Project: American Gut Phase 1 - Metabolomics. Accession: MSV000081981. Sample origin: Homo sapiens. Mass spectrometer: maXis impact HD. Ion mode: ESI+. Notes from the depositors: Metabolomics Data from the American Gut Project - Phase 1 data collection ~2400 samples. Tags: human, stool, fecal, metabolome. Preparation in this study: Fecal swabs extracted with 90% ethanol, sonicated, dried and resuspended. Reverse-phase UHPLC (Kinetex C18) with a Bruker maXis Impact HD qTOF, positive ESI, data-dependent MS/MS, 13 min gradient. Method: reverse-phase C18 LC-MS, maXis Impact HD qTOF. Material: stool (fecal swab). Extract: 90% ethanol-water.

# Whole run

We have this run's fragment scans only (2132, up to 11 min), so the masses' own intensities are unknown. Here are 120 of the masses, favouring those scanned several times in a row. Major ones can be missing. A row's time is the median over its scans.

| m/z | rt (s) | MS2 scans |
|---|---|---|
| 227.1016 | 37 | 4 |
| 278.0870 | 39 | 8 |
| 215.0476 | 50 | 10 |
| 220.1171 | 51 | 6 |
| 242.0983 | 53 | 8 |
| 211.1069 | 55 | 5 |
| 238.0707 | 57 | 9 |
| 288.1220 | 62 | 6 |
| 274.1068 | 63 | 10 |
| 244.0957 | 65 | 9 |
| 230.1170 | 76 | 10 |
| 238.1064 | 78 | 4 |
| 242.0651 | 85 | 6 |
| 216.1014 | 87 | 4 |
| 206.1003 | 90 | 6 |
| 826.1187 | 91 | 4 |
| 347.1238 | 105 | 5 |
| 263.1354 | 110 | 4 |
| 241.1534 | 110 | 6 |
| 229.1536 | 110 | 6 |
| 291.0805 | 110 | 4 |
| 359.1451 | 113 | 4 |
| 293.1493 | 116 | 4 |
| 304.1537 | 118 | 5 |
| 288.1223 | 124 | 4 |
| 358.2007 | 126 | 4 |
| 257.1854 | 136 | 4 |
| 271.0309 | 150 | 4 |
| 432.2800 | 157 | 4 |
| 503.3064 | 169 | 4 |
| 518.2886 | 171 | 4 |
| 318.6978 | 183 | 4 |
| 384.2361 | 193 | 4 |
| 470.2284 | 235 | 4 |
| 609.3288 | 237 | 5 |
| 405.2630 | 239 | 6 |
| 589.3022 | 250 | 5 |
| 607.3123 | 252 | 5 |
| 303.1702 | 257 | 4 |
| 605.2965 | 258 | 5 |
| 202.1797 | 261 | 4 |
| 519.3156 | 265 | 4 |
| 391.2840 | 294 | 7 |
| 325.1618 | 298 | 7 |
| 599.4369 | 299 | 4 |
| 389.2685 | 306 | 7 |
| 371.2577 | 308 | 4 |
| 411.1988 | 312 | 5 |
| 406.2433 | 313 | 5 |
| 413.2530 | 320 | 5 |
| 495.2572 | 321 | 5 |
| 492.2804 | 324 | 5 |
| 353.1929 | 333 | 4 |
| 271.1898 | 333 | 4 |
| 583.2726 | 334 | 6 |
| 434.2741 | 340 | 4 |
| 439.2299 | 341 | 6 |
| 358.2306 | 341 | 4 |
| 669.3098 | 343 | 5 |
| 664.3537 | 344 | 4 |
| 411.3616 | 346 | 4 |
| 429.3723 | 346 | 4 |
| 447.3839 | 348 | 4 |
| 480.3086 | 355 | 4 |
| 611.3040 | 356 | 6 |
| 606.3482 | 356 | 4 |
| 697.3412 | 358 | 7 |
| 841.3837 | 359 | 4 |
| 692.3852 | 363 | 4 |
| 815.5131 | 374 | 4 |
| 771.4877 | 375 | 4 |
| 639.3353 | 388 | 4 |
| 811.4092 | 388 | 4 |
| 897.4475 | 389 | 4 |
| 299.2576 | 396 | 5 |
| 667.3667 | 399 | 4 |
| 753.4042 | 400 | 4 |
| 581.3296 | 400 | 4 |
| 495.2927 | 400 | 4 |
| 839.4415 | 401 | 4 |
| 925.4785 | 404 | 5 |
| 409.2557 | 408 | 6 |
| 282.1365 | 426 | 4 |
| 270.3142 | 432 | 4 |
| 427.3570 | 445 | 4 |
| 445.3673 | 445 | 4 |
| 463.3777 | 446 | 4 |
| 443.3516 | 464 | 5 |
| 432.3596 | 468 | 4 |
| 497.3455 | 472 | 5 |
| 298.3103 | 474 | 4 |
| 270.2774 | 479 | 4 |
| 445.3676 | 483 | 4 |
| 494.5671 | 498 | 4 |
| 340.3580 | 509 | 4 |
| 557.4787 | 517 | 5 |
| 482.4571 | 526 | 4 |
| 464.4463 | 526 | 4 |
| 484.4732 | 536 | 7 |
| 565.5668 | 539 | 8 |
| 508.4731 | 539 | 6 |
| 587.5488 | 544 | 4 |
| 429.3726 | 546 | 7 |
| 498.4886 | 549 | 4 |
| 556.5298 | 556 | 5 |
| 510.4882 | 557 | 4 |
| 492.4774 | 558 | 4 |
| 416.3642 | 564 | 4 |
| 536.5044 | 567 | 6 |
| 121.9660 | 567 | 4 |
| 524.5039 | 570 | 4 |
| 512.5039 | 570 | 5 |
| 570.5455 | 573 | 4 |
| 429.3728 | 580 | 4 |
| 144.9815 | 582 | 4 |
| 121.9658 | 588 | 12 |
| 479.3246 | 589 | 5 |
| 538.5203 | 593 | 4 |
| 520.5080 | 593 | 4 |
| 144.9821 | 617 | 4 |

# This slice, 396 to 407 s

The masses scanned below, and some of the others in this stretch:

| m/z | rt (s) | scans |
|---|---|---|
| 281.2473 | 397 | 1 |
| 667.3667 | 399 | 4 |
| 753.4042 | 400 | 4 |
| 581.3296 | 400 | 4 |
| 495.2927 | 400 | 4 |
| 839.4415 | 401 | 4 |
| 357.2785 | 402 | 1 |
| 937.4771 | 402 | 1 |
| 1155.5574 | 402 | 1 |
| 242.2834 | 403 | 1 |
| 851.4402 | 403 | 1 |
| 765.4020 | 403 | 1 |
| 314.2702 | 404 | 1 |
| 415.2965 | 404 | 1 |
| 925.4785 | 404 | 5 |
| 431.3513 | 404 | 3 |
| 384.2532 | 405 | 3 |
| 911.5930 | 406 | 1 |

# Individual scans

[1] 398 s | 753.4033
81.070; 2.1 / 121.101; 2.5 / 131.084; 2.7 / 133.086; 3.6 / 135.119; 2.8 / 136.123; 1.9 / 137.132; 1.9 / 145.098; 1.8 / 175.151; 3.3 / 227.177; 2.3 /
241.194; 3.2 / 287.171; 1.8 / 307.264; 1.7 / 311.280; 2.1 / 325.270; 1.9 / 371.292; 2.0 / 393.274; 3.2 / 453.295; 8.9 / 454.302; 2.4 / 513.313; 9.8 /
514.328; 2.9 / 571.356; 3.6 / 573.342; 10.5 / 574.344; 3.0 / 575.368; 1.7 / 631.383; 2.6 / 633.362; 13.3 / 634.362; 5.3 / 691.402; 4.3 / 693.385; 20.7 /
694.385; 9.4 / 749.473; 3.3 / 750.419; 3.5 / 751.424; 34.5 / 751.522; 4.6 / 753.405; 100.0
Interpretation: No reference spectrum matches. No confident formula. Losses from the precursor: C6H12O6 to 573.342. Fragments with one fitting formula: 133.086 C6H13O3+, 121.101 C9H13+, 81.070 C6H9+.

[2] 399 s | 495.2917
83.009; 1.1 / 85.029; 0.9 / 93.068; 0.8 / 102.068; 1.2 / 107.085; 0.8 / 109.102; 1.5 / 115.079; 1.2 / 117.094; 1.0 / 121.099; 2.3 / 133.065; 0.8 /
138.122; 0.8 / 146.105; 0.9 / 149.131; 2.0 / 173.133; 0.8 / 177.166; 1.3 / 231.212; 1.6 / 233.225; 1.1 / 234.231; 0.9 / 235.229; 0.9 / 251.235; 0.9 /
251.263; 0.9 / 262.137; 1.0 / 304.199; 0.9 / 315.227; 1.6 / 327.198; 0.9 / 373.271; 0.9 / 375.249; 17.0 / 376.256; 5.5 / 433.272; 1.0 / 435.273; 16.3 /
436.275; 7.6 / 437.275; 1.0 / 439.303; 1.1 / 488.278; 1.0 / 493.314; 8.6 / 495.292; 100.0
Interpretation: C25H44NaO8+; most likely C25H44O8 as [M+Na]+. No structure assigned. This scan alone may not settle the call.
Peak formulas, by exact mass: 495.292: precursor; 375.249: C21H36NaO4+; 373.271: C22H38NaO3+; 251.235: C15H32NaO+; 173.133: C13H17+; 133.065: C9H9O+; 107.085: C8H11+; 83.009: C2H4NaO2+

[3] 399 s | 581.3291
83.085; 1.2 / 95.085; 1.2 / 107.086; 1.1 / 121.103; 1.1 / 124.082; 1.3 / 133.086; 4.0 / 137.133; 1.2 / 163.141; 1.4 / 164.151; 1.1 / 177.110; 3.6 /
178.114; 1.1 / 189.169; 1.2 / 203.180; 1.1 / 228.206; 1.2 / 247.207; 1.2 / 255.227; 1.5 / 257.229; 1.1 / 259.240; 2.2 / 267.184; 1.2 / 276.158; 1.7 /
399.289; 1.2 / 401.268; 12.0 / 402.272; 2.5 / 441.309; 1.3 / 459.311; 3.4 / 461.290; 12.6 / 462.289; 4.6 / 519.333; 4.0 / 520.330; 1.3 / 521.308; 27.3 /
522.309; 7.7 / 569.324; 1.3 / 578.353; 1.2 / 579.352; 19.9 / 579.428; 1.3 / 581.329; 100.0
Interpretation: Best ion formula, uncertain: C29H50NaO10+. This scan alone may not settle the call.

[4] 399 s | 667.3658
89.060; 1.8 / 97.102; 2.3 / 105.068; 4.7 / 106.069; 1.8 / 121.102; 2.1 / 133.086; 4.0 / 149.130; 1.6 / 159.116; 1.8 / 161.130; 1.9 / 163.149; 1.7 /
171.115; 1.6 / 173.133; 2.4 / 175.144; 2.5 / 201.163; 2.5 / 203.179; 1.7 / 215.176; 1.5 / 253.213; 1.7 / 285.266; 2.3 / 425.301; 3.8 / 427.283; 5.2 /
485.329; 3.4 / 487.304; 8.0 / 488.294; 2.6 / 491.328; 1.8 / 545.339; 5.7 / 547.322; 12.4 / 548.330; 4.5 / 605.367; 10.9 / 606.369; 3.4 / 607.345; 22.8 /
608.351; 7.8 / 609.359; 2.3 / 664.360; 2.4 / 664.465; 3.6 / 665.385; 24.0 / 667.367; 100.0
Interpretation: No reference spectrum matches. No confident formula. Losses from the precursor: C2H4O2 to 607.345, C6H12O6 to 487.304. Fragments with one fitting formula: 173.133 C13H17+, 159.116 C12H15+, 121.102 C9H13+, 89.060 C4H9O2+.

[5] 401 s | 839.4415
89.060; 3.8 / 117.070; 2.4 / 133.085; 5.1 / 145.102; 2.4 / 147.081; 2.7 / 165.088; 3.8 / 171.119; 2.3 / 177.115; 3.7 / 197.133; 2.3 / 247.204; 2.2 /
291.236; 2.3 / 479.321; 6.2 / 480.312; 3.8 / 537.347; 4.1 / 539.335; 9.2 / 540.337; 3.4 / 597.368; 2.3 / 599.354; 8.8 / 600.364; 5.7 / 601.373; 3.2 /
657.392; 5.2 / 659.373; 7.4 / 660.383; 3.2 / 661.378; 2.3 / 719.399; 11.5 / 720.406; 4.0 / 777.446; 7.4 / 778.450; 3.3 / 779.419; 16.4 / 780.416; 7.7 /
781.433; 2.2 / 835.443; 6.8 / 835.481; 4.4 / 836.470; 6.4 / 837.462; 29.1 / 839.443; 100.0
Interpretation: Best ion formula, uncertain: C41H68NaO16+. This scan alone may not settle the call.
Peak formulas, by exact mass: 839.443: precursor; 660.383: C35H57NaO10+•; 659.373: C35H56NaO10+; 601.373: C35H53O8+; 600.364: C33H53NaO8+•; 599.354: C33H52NaO8+; 539.335: C31H48NaO6+; 479.321: C24H47O9+; 247.204: C15H28NaO+; 165.088: C8H14NaO2+; 147.081: C10H11O+; 145.102: C11H13+; 133.085: C6H13O3+; 117.070: C9H9+; 89.060: C4H9O2+

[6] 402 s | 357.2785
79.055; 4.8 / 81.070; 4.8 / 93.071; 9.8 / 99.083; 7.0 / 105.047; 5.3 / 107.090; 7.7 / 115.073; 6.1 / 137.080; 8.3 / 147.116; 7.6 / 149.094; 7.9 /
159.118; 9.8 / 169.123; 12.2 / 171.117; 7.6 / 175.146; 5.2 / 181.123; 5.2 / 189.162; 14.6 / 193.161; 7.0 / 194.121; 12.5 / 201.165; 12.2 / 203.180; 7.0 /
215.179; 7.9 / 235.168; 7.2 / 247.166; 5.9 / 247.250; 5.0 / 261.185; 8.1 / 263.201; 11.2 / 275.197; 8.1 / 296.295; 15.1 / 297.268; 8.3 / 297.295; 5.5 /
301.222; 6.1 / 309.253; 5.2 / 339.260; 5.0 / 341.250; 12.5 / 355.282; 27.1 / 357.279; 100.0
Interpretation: The ion is C24H37O2+. This scan alone may not settle the call.

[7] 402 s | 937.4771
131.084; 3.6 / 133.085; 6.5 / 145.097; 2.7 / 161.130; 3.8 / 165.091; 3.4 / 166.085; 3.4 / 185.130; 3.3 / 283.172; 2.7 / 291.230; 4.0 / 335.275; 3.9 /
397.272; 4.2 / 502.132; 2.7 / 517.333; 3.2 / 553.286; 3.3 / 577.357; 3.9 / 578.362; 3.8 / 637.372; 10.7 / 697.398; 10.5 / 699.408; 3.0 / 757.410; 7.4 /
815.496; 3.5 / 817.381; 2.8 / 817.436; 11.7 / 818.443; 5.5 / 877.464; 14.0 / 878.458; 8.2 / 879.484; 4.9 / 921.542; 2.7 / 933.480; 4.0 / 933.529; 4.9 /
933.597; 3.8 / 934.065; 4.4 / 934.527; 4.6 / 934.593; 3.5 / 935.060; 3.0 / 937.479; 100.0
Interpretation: Best ion formula, uncertain: C46H74NaO18+.
Peak formulas, by exact mass: 937.479: precursor; 878.458: C44H71NaO16+•; 757.410: C40H62NaO12+; 637.372: C36H54NaO8+; 553.286: C25H45O13+; 517.333: C25H50NaO9+; 291.230: C19H31O2+; 165.091: C10H13O2+; 133.085: C6H13O3+

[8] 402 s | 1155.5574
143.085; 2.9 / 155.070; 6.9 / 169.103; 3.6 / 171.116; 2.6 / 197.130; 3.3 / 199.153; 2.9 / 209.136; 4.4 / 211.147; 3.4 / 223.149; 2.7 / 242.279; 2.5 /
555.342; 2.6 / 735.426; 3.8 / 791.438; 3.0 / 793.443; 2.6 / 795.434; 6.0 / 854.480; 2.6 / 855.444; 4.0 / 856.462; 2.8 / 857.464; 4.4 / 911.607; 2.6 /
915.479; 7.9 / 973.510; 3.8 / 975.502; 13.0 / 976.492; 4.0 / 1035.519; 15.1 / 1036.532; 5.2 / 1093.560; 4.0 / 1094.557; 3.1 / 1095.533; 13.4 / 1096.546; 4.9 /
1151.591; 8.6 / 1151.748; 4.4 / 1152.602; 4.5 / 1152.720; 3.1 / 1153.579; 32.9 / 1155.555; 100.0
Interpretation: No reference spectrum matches. No confident formula. Losses from the precursor: C2H4O2 to 1095.533. Fragments with one fitting formula: 155.070 C8H11O3+, 143.085 C11H11+.

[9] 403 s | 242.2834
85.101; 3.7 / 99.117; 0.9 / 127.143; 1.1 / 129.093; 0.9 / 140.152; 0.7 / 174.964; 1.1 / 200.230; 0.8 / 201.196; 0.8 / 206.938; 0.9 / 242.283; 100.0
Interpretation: The ion is C16H36N+.

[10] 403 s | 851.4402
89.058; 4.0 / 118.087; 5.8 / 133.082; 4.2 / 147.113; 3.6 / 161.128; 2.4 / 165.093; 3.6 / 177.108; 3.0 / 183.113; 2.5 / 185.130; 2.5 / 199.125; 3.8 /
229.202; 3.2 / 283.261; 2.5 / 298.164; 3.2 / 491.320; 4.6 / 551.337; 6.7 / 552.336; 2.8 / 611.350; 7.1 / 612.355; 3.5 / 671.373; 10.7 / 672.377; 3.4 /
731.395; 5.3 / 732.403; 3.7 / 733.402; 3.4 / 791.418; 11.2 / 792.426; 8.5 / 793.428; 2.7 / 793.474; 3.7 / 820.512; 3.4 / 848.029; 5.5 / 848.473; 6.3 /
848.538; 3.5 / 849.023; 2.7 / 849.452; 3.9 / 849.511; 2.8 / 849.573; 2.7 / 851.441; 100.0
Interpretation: Best ion formula, uncertain: C42H68NaO16+. This scan alone may not settle the call.

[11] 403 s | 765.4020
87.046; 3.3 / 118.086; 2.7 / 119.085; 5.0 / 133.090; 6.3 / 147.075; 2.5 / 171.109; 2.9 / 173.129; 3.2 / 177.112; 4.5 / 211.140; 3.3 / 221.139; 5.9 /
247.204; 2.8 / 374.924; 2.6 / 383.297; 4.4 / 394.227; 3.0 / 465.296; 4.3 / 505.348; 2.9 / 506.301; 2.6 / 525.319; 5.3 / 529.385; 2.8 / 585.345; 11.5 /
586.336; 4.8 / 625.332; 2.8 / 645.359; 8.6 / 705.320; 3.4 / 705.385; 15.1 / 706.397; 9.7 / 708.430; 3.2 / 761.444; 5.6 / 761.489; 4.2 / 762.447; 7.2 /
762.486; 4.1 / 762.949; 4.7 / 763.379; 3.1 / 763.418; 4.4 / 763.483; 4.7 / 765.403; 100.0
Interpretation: Best ion formula, uncertain: C38H62NaO14+.

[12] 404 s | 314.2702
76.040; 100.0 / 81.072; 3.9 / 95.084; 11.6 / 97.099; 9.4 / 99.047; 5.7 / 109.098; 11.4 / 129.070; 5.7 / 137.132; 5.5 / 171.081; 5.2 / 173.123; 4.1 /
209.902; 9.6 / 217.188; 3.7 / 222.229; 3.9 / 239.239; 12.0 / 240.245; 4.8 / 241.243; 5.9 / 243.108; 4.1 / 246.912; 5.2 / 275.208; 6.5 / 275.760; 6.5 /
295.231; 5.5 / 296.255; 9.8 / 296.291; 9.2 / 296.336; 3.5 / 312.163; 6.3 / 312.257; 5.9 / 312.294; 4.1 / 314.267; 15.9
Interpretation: [M+H]+ of C18H35NO3; a weak lead is N-palmitoylglycine, CCCCCCCCCCCCCCCC(=O)NCC(=O)O or something close to it. This scan alone may not settle the call.
Peak formulas, by exact mass: 314.267: precursor; 137.132: C10H17+; 129.070: C10H9+; 76.040: C2H6NO2+

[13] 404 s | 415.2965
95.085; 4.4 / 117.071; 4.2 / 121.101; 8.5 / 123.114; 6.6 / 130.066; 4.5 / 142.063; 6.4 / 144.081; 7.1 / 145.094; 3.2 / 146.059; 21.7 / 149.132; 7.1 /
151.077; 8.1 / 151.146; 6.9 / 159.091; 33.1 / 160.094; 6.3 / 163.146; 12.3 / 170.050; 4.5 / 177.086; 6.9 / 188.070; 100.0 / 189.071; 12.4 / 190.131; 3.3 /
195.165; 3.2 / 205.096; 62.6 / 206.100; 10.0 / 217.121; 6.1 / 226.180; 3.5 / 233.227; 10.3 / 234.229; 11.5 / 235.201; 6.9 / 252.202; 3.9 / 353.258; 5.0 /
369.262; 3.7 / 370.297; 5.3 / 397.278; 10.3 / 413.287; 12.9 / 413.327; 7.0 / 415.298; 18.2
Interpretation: [M+H]+ of C25H38N2O3; a weak lead is Trp-C14:0, CCCCCCCCCCCCCC(=O)NC(Cc1c[nH]c2ccccc12)C(=O)O or something close to it. Class: Carboxylic acids and derivatives.
Chance of each structure for C25H38N2O3 [M+H]+: 0.22 Trp-C14:0, CCCCCCCCCCCCCC(=O)NC(Cc1c[nH]c2ccccc12)C(=O)O; 0.78 something else
Peak formulas, by exact mass: 415.298: precursor; 353.258: C23H33N2O+; 235.201: C11H27N2O3+; 233.227: C17H29+; 205.096: C11H13N2O2+; 188.070: C11H10NO2+; 159.091: C10H11N2+; 149.132: C11H17+; 144.081: C10H10N+; 121.101: C9H13+; 95.085: C7H11+

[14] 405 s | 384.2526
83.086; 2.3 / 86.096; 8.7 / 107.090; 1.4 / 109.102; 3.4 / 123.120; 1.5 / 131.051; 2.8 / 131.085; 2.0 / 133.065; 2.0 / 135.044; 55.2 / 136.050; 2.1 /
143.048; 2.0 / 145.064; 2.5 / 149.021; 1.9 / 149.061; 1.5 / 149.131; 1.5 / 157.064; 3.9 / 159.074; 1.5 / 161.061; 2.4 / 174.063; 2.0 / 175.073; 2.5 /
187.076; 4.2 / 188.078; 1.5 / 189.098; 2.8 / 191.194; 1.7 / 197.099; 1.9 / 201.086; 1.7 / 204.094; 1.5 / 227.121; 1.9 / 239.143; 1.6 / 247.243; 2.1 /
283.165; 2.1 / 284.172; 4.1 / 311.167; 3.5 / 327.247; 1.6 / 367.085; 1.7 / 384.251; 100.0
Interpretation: [M+H]+ of C24H33NO3; a weak lead is guineensine, CC(C)CNC(=O)C=CC=CCCCCCCC=Cc1ccc2c(c1)OCO2 or something close to it. Class: Benzodioxoles.
Peak formulas, by exact mass: 384.251: precursor; 157.064: C11H9O+; 135.044: C8H7O2+; 109.102: C8H13+; 86.096: C5H12N+; 83.086: C6H11+

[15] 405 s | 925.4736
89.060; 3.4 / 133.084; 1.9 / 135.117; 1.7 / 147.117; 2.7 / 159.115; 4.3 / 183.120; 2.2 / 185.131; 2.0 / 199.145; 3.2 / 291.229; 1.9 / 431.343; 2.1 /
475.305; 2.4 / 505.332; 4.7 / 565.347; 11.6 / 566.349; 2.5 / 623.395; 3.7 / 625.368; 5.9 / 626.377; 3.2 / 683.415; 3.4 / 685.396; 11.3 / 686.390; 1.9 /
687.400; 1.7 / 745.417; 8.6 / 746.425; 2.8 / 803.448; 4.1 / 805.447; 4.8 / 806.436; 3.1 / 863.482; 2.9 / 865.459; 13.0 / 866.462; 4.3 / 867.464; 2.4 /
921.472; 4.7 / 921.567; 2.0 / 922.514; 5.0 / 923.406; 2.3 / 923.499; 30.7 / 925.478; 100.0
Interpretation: Best ion formula, uncertain: C45H74NaO18+. This scan alone may not settle the call.
Peak formulas, by exact mass: 925.478: precursor; 865.459: C45H69O16+; 626.377: C35H55NaO8+•; 625.368: C35H54NaO8+; 623.395: C29H60NaO12+; 565.347: C33H50NaO6+; 475.305: C28H43O6+; 291.229: C17H32NaO2+; 147.117: C11H15+; 135.117: C10H15+; 89.060: C4H9O2+

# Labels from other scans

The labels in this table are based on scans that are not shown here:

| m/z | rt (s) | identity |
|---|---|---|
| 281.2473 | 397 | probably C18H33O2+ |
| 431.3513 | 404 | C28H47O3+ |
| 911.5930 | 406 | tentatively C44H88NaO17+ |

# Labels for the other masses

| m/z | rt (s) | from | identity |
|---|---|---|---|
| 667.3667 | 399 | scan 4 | unknown |
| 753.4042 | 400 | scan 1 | unknown |
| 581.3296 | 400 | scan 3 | tentatively C29H50NaO10+ |
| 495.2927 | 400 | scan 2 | probably C25H44O8 [M+Na]+ |
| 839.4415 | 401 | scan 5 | tentatively C41H68NaO16+ |
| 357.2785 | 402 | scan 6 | probably C24H37O2+ |
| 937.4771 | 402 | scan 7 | tentatively C46H74NaO18+ |
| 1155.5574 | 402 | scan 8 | unknown |
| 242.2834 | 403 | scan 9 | probably C16H36N+ |
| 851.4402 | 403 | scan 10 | tentatively C42H68NaO16+ |
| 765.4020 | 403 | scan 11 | tentatively C38H62NaO14+ |
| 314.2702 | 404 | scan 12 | tentatively N-palmitoylglycine or an isomer, C18H35NO3 [M+H]+ |
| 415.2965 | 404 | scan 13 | tentatively Trp-C14:0 or an isomer, C25H38N2O3 [M+H]+ |
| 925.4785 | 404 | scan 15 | tentatively C45H74NaO18+ |
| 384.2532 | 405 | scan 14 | tentatively guineensine or an isomer, C24H33NO3 [M+H]+ |